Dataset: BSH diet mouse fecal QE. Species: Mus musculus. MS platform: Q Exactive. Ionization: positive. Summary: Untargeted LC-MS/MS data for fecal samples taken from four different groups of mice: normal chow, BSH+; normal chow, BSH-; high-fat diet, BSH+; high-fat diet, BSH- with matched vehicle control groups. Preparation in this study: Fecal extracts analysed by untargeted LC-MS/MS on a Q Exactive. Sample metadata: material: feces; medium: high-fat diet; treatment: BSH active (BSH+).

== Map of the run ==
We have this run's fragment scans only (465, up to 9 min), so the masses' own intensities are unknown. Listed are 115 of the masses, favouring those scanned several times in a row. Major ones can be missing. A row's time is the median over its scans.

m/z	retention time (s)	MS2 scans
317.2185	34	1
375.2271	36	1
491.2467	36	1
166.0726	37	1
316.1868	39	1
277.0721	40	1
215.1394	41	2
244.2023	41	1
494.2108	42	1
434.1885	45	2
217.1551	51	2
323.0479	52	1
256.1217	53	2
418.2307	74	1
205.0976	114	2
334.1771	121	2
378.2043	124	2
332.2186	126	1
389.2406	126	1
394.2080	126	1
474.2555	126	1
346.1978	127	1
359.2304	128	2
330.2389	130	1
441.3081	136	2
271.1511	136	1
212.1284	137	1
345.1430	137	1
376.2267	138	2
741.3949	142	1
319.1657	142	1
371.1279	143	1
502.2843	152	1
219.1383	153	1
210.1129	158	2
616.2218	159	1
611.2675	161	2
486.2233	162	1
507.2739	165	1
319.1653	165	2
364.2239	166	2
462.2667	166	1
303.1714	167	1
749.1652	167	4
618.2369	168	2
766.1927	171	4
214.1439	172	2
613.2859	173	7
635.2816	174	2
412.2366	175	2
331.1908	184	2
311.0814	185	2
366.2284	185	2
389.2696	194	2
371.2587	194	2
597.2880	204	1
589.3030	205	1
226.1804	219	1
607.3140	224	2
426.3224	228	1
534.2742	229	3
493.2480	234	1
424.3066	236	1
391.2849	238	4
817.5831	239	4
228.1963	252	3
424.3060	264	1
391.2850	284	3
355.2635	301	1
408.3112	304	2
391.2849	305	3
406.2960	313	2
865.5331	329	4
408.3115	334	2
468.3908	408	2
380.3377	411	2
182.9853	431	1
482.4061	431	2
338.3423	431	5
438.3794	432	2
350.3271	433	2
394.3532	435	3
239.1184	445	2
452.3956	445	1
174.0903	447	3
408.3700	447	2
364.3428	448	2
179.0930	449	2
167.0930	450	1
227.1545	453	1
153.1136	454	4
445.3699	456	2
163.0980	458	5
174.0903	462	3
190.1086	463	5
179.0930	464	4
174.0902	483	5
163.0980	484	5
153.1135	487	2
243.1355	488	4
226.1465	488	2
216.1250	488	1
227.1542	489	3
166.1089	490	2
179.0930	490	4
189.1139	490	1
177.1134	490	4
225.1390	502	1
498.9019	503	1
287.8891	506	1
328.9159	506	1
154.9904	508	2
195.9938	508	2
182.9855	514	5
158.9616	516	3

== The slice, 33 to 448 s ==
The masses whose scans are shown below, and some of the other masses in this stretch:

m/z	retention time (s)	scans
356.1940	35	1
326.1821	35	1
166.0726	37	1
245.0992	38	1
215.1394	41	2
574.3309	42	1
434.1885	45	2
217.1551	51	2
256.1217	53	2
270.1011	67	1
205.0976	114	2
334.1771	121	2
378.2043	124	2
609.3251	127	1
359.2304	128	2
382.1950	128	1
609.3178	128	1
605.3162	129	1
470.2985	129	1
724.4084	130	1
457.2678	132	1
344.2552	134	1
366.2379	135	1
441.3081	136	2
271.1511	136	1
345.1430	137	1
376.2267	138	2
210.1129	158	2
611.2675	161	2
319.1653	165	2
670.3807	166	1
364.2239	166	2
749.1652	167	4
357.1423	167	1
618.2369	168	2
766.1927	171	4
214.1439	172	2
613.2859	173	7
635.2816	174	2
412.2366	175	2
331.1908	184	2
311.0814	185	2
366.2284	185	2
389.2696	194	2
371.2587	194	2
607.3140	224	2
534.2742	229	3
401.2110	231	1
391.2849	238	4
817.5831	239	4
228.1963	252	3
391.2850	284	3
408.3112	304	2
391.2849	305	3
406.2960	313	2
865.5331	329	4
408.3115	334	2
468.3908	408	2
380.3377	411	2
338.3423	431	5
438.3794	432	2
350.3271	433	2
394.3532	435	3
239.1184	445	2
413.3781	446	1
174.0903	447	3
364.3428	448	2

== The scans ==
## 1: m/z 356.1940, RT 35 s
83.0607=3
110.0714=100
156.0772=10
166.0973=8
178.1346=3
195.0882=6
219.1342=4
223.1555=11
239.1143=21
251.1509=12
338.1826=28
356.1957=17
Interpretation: Tentatively CC(C)C(NC(=O)C(NC(=O)C(N)Cc1cnc[nH]1)C(C)O)C(=O)O or a related isomer (C15H25N5O5, [M+H]+). (p = 0.51).
Annotated peaks:
- 356.1957 precursor
- 338.1826 C15H24N5O4+ loss of H2O
- 251.1509 C12H19N4O2+ loss of C3H7NO3
- 239.1143 C10H15N4O3+ loss of C5H11NO2
- 223.1555 C11H19N4O+ loss of C4H7NO4
- 219.1342 C9H19N2O4+ loss of C6H7N3O
- 195.0882 C8H11N4O2+ loss of C7H15NO3
- 166.0973 C8H12N3O+ loss of C7H14N2O4
- 156.0772 C6H10N3O2+
- 110.0714 C5H8N3+
Chance of each structure for C15H25N5O5 [M+H]+:
- 0.30 CC(C)C(NC(=O)C(NC(=O)C(N)Cc1cnc[nH]1)C(C)O)C(=O)O
- 0.70 none of these

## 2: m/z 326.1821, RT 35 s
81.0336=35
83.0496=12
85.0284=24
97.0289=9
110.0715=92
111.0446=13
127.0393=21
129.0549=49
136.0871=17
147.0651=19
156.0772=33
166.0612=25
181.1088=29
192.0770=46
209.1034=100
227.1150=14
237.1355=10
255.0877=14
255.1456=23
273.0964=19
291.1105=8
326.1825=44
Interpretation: Tentatively CC(N)C(=O)NC(Cc1cnc[nH]1)C(=O)NC(C(=O)O)C(C)C or a related isomer (C14H23N5O4, [M+H]+). (p = 0.55). Likely class: Polypeptides.
Annotated peaks:
- 326.1825 precursor
- 255.1456 C11H19N4O3+ loss of C3H5NO
- 237.1355 C11H17N4O2+ loss of C3H7NO2
- 227.1150 C9H15N4O3+ loss of C5H9NO
- 209.1034 C9H13N4O2+ loss of C5H11NO2
- 192.0770 C9H10N3O2+ loss of C5H14N2O2
- 181.1088 C8H13N4O+ loss of C6H11NO3
- 166.0612 C7H8N3O2+ loss of C7H16N2O2
- 156.0772 C6H10N3O2+ loss of C8H14N2O2
- 147.0651 C6H11O4+ loss of C8H13N5
- 136.0871 C7H10N3+ loss of C7H14N2O4
- 129.0549 C6H9O3+ loss of C8H15N5O
- 127.0393 C6H7O3+ loss of C8H17N5O
- 111.0446 C6H7O2+
- 110.0715 C5H8N3+
- 97.0289 C5H5O2+
- 85.0284 C4H5O2+
- 83.0496 C5H7O+
- 81.0336 C5H5O+

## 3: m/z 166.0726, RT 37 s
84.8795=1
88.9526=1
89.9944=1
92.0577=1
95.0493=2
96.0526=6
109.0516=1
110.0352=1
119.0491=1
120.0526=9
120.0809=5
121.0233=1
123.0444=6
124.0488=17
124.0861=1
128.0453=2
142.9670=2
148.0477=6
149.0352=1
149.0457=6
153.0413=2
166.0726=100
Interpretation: Composition C6H8N5O+; not identified further.

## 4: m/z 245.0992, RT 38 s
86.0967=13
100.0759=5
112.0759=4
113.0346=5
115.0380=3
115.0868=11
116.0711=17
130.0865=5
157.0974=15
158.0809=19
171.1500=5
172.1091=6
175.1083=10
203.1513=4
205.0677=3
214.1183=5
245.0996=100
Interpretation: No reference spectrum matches. No confident formula. Small ions: 115.0868 C5H11N2O+, 113.0346 C4H5N2O2+, 112.0759 C6H10NO+, 100.0759 C5H10NO+, 86.0967 C5H12N+.

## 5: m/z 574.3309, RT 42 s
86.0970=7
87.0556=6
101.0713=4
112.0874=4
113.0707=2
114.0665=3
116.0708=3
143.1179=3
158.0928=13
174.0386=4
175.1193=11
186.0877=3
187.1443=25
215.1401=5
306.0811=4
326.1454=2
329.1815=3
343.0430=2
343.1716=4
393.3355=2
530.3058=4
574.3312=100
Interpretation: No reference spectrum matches. No confident formula. Small ions: 158.0928 C6H12N3O2+, 143.1179 C7H15N2O+, 116.0708 C5H10NO2+, 114.0665 C4H8N3O+, 113.0707 C5H9N2O+, 101.0713 C4H9N2O+, 87.0556 C3H7N2O+, 86.0970 C5H12N+.

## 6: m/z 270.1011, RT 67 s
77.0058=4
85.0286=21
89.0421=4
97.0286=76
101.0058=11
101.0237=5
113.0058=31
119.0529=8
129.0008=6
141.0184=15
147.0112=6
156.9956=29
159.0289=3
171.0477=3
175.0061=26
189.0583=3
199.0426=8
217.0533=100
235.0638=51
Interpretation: Ion C9H20NO6S+, likely [M+NH4]+ of C9H16O6S; structure open. (p = 0.89). Likely class: Organooxygen compounds.
Annotated peaks:
- 235.0638 C9H15O5S+ loss of H2O + NH3
- 217.0533 C9H13O4S+ loss of 2 H2O + NH3
- 199.0426 C9H11O3S+
- 175.0061 C6H7O4S+
- 156.9956 C6H5O3S+
- 147.0112 C5H7O3S+
- 141.0184 C6H5O4+
- 129.0008 C5H5O2S+
- 119.0529 C5H11OS+ loss of C4H9NO5
- 113.0058 C5H5OS+
- 101.0237 C4H5O3+
- 101.0058 C4H5OS+
- 97.0286 C5H5O2+
- 85.0286 C4H5O2+
- 77.0058 C2H5OS+ loss of C7H15NO5
Chance of each structure for C9H16O6S [M+NH4]+:
- 0.22 CC(C)SC1OC(C(=O)O)C(O)C(O)C1O
- 0.03 CCCSC1OC(C(=O)O)C(O)C(O)C1O (in silico)
- 0.75 none of these

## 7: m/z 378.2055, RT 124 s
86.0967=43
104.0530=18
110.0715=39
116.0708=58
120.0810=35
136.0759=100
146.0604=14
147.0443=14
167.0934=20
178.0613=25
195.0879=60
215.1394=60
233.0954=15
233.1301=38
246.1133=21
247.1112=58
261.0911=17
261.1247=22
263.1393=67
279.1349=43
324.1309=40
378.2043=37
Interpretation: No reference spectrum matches. No confident formula. Small ions: 136.0759 C8H10NO+, 120.0810 C8H10N+, 116.0708 C5H10NO2+, 110.0715 C5H8N3+, 86.0967 C5H12N+.

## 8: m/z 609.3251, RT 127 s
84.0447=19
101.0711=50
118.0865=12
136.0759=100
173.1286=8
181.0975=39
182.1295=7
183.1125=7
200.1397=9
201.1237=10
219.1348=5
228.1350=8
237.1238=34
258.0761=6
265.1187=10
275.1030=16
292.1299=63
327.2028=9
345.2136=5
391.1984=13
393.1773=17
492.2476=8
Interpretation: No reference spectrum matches. Formula candidates: C28H45N6O9+ 0.28. Small ions: 173.1286 C8H17N2O2+, 136.0759 C8H10NO+, 118.0865 C5H12NO2+, 101.0711 C4H9N2O+, 84.0447 C4H6NO+.

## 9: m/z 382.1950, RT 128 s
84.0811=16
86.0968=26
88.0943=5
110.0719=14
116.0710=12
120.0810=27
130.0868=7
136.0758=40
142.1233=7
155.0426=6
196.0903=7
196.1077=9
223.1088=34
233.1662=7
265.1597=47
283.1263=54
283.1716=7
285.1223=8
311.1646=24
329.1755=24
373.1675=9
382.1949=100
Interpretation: Ion C16H29N3NaO6+, likely [M+Na]+ of C16H29N3O6; structure open. Another ion of the same compound would help confirm this. (p = 0.86).
Annotated peaks:
- 382.1949 precursor
- 283.1263 C11H20N2NaO5+ loss of C5H9NO
- 233.1662 C14H21N2O+
- 196.1077 C9H14N3O2+ loss of C7H15NaO4
- 155.0426 C4H8N2NaO3+
- 142.1233 C8H16NO+
- 136.0758 C8H10NO+
- 130.0868 C6H12NO2+
- 120.0810 C8H10N+
- 116.0710 C5H10NO2+
- 110.0719 C5H8N3+
- 86.0968 C5H12N+
- 84.0811 C5H10N+

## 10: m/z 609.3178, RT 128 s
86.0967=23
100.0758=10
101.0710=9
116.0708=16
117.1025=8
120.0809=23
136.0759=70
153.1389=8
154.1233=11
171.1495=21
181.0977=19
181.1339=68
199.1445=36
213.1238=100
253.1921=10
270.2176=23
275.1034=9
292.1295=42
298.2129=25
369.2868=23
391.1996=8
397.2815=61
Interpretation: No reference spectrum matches. No confident formula. Small ions: 171.1495 C9H19N2O+, 154.1233 C9H16NO+, 153.1389 C9H17N2+, 136.0759 C8H10NO+, 120.0809 C8H10N+, 117.1025 C5H13N2O+, 116.0708 C5H10NO2+, 101.0710 C4H9N2O+, 100.0758 C5H10NO+, 86.0967 C5H12N+.

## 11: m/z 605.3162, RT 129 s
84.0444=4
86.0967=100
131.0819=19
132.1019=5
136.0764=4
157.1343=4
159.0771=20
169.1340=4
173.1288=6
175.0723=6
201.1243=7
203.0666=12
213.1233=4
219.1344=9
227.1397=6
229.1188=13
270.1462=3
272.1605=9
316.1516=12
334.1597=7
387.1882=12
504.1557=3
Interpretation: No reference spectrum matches. No confident formula. Small ions: 173.1288 C8H17N2O2+, 159.0771 C6H11N2O3+, 131.0819 C5H11N2O2+, 86.0967 C5H12N+.

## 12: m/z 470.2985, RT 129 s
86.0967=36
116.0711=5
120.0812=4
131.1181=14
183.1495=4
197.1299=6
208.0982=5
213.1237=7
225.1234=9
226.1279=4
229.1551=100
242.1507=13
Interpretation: Ion formula probably C22H40N5O6+. (p = 0.81).
Annotated peaks:
- 242.1507 C11H20N3O3+
- 229.1551 C11H21N2O3+
- 225.1234 C11H17N2O3+
- 213.1237 C10H17N2O3+
- 131.1181 C6H15N2O+
- 116.0711 C5H10NO2+
- 86.0967 C5H12N+

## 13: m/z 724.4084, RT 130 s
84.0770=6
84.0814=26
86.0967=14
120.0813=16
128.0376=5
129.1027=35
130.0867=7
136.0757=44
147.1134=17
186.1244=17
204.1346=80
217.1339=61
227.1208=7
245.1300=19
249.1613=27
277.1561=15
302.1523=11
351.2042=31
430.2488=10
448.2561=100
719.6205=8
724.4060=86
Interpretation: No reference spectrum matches. No confident formula. Small ions: 147.1134 C6H15N2O2+, 136.0757 C8H10NO+, 130.0867 C6H12NO2+, 129.1027 C6H13N2O+, 120.0813 C8H10N+, 86.0967 C5H12N+, 84.0814 C5H10N+.

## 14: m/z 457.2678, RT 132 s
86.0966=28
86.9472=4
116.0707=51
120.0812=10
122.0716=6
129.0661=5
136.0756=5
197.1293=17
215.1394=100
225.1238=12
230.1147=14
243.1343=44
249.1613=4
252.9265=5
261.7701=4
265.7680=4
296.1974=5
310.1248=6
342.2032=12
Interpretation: Ion C21H37N4O7+, likely [M+H]+ of C21H36N4O7; structure open. (p = 0.90). Likely class: Carboxylic acids and derivatives.
Annotated peaks:
- 342.2032 C16H28N3O5+ loss of C5H9NO2
- 296.1974 C15H26N3O3+ loss of C6H11NO4
- 249.1613 C14H21N2O2+
- 243.1343 C11H19N2O4+
- 230.1147 C9H16N3O4+
- 225.1238 C11H17N2O3+
- 215.1394 C10H19N2O3+
- 197.1293 C10H17N2O2+
- 136.0756 C8H10NO+
- 129.0661 C5H9N2O2+
- 122.0716 C6H8N3+
- 120.0812 C8H10N+
- 116.0707 C5H10NO2+
- 86.0966 C5H12N+
Chance of each structure for C21H36N4O7 [M+H]+:
- 0.08 CCC(C)C(NC(=O)C(N)CCC(=O)O)C(=O)NC(C(=O)N1CCCC1C(=O)O)C(C)C (in silico)
- 0.06 CC(C)CC(NC(=O)C(N)CCC(=O)O)C(=O)NC(C(=O)N1CCCC1C(=O)O)C(C)C (in silico)
- 0.86 none of these

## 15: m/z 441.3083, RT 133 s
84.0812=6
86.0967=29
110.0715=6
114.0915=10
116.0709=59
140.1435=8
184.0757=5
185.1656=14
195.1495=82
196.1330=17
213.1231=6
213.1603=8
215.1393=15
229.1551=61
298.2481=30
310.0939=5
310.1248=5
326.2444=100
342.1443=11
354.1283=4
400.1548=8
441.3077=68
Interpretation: Ion C22H41N4O5+, likely [M+H]+ of C22H40N4O5; structure open. (p = 0.74).
Annotated peaks:
- 441.3077 precursor
- 326.2444 C17H32N3O3+ loss of C5H9NO2
- 298.2481 C16H32N3O2+ loss of C6H9NO3
- 229.1551 C11H21N2O3+
- 215.1393 C10H19N2O3+
- 213.1603 C11H21N2O2+
- 213.1231 C10H17N2O3+
- 196.1330 C11H18NO2+
- 195.1495 C11H19N2O+
- 185.1656 C10H21N2O+
- 184.0757 C12H10NO+
- 140.1435 C9H18N+
- 116.0709 C5H10NO2+
- 114.0915 C6H12NO+
- 110.0715 C5H8N3+
- 86.0967 C5H12N+
- 84.0812 C5H10N+

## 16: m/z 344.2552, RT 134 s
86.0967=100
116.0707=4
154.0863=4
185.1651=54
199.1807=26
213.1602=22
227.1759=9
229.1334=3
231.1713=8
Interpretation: Tentatively Val-Leu-Ile, CCC(C)C(NC(=O)C(CC(C)C)NC(=O)C(N)C(C)C)C(=O)O or a related isomer (C17H33N3O4, [M+H]+). (p = 0.51).
Annotated peaks:
- 231.1713 C11H23N2O3+ loss of C6H11NO
- 227.1759 C12H23N2O2+ loss of C5H11NO2
- 213.1602 C11H21N2O2+ loss of C6H13NO2
- 199.1807 C11H23N2O+ loss of C6H11NO3
- 185.1651 C10H21N2O+ loss of C7H13NO3
- 116.0707 C5H10NO2+
- 86.0967 C5H12N+

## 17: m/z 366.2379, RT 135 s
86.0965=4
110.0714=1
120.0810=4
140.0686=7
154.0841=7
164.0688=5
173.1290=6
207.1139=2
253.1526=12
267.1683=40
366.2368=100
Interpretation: Elutes with scan 16, and together they fit one molecule, C17H33N3O4, as [M+H]+ there and [M+Na]+ here. So this ion is probably C17H33N3NaO4+.
Annotated peaks:
- 366.2368 precursor
- 267.1683 C12H24N2NaO3+ loss of C5H9NO
- 253.1526 C11H22N2NaO3+ loss of C6H11NO
- 173.1290 C8H17N2O2+ loss of C9H16NNaO2
- 164.0688 C7H11NNaO2+
- 154.0841 C6H13NNaO2+
- 140.0686 C5H11NNaO2+
- 120.0810 C8H10N+
- 86.0965 C5H12N+

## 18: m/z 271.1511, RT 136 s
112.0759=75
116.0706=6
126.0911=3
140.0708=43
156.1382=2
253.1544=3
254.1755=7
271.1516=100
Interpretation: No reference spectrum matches. No confident formula.

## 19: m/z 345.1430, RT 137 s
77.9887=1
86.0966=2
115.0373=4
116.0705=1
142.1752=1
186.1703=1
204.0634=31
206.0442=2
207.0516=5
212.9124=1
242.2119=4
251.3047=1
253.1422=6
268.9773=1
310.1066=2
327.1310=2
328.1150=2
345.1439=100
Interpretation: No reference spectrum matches. Formula candidates: C16H22N2NaO5+ 0.42. Small ions: 86.0966 C5H12N+.

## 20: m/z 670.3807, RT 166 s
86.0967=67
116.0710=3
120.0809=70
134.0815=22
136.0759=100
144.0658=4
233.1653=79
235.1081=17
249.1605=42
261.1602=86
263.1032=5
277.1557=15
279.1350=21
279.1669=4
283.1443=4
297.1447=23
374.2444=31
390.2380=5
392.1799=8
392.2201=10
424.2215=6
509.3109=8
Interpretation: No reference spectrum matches. No confident formula. Small ions: 136.0759 C8H10NO+, 134.0815 C5H12NO3+, 120.0809 C8H10N+, 86.0967 C5H12N+.

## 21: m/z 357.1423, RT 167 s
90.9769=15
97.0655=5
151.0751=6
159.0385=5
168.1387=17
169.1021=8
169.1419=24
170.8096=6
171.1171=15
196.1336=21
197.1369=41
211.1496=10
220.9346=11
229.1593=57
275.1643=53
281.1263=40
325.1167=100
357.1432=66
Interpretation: Ion C17H22N2NaO5+, likely [M+Na]+ of C17H22N2O5; structure open. Another ion of the same compound would help confirm this. (p = 0.86).
Annotated peaks:
- 357.1432 precursor
- 325.1167 C16H18N2NaO4+ loss of CH4O
- 281.1263 C15H18N2NaO2+ loss of C2H4O3
- 229.1593 C16H21O+ loss of CHN2NaO4
- 196.1336 C11H18NO2+ loss of C6H4NNaO3
- 171.1171 C13H15+ loss of C4H7N2NaO5
- 169.1021 C13H13+ loss of C4H9N2NaO5
- 168.1387 C10H18NO+ loss of C7H4NNaO4
- 159.0385 C3H8N2NaO4+ loss of C14H14O
- 151.0751 C9H11O2+
- 97.0655 C6H9O+

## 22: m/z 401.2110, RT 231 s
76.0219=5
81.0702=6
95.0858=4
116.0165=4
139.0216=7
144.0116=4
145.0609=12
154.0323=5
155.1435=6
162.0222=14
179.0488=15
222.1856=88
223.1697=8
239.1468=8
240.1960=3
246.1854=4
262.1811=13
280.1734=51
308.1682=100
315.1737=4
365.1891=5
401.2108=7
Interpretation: Ion C19H33N2O5S+, likely [M+H]+ of C19H32N2O5S; structure open. (p = 0.81). Likely class: Carboxylic acids and derivatives.
Annotated peaks:
- 401.2108 precursor
- 365.1891 C19H29N2O3S+ loss of 2 H2O
- 308.1682 C17H26NO2S+ loss of C2H7NO3
- 280.1734 C16H26NOS+ loss of C3H7NO4
- 262.1811 C16H24NO2+ loss of C3H9NO3S
- 246.1854 C16H24NO+ loss of C3H9NO4S
- 239.1468 C14H23OS+ loss of C5H10N2O4
- 223.1697 C14H23O2+ loss of C5H10N2O3S
- 222.1856 C14H24NO+ loss of C5H9NO4S
- 162.0222 C5H8NO3S+
- 155.1435 C10H19O+
- 154.0323 C7H8NOS+
- 145.0609 C5H9N2O3+
- 139.0216 C7H7OS+
- 95.0858 C7H11+
- 81.0702 C6H9+
- 76.0219 C2H6NS+

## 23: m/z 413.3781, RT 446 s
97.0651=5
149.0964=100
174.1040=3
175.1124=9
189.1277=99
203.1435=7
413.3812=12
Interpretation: Tentatively alpha-Tocopherol, Cc1c(C)c2c(c(C)c1O)CCC(C)(CCCC(C)CCCC(C)CCCC(C)C)O2 or a related isomer (C29H50O2, [M+H-H2O]+). (p = 0.62). Likely class: Prenol lipids.
Annotated peaks:
- 413.3812 precursor
- 203.1435 C14H19O+
- 189.1277 C13H17O+
- 175.1124 C12H15O+
- 149.0964 C10H13O+
- 97.0651 C6H9O+

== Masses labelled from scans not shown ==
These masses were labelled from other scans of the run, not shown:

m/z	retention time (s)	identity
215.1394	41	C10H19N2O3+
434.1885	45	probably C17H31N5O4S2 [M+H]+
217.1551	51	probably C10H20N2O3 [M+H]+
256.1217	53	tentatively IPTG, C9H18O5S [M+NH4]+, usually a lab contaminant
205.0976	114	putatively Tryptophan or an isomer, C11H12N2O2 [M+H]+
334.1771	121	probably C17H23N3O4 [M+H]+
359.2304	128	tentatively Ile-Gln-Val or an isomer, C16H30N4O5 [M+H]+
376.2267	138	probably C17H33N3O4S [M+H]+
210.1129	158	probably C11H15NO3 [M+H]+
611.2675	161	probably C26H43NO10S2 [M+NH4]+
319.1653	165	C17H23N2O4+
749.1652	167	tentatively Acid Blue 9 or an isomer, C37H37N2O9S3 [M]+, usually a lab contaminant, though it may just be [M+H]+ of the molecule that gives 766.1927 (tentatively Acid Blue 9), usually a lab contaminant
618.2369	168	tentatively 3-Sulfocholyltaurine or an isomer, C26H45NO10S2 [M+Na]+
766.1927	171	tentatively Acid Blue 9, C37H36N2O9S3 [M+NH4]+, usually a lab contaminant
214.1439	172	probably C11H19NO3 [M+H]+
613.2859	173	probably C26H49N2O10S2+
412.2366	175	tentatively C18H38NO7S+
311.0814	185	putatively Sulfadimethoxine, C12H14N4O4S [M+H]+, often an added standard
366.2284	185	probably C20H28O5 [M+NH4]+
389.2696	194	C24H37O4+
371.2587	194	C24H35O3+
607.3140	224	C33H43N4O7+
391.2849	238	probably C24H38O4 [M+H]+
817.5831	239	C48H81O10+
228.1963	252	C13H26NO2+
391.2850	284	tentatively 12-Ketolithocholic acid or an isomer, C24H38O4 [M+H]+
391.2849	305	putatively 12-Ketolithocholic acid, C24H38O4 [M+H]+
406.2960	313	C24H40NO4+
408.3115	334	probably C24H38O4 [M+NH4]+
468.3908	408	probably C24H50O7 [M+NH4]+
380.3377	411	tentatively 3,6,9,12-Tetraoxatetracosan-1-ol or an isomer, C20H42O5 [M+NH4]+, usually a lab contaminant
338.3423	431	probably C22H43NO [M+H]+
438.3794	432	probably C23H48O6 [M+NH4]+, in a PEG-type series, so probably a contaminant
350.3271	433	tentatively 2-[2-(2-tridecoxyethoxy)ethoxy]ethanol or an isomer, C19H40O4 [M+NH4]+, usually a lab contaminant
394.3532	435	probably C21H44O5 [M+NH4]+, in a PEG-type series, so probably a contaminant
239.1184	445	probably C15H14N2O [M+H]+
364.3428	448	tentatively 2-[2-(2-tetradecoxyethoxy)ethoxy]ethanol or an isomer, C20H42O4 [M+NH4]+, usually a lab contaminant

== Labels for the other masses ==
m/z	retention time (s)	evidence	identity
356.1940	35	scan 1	tentatively CC(C)C(NC(=O)C(NC(=O)C(N)Cc1cnc[nH]1)C(C)O)C(=O)O or an isomer, C15H25N5O5 [M+H]+
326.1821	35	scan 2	tentatively CC(N)C(=O)NC(Cc1cnc[nH]1)C(=O)NC(C(=O)O)C(C)C or an isomer, C14H23N5O4 [M+H]+
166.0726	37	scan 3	probably C6H8N5O+
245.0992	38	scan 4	unlabelled
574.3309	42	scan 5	unlabelled
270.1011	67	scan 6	probably C9H16O6S [M+NH4]+
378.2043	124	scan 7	unlabelled
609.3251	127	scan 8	unlabelled
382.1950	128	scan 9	probably C16H29N3O6 [M+Na]+
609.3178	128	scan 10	unlabelled
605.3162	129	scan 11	unlabelled
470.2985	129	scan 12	tentatively C22H40N5O6+
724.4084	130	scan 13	unlabelled
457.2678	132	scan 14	probably C21H36N4O7 [M+H]+
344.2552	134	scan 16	tentatively Val-Leu-Ile or an isomer, C17H33N3O4 [M+H]+
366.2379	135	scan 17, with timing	probably [M+Na]+ of the molecule that gives 344.2552 (tentatively Val-Leu-Ile or an isomer)
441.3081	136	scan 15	probably C22H40N4O5 [M+H]+
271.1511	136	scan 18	unlabelled
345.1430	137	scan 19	unlabelled
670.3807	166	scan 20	unlabelled
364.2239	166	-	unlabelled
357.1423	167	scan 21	probably C17H22N2O5 [M+Na]+
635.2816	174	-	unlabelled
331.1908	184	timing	probably [M+H-H2O]+ of the molecule that gives 366.2284 (C20H28O5)
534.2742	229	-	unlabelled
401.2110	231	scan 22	probably C19H32N2O5S [M+H]+
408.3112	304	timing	probably [M+NH4]+ of the molecule that gives 391.2849 (putatively 12-Ketolithocholic acid)
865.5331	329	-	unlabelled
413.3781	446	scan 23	tentatively alpha-Tocopherol or an isomer, C29H50O2 [M+H-H2O]+
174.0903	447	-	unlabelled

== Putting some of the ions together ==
- At 134 s, 2 masses probably come from one molecule, tentatively Val-Leu-Ile or an isomer (C17H33N3O4): 344.2552 [M+H]+ and 366.2379 [M+Na]+.
- At 185 s, 2 masses probably come from one molecule, C20H28O5: 366.2284 [M+NH4]+ and 331.1908 [M+H-H2O]+.
- At 305 s, 2 masses probably come from one molecule, putatively 12-Ketolithocholic acid (C24H38O4): 391.2849 [M+H]+ and 408.3112 [M+NH4]+.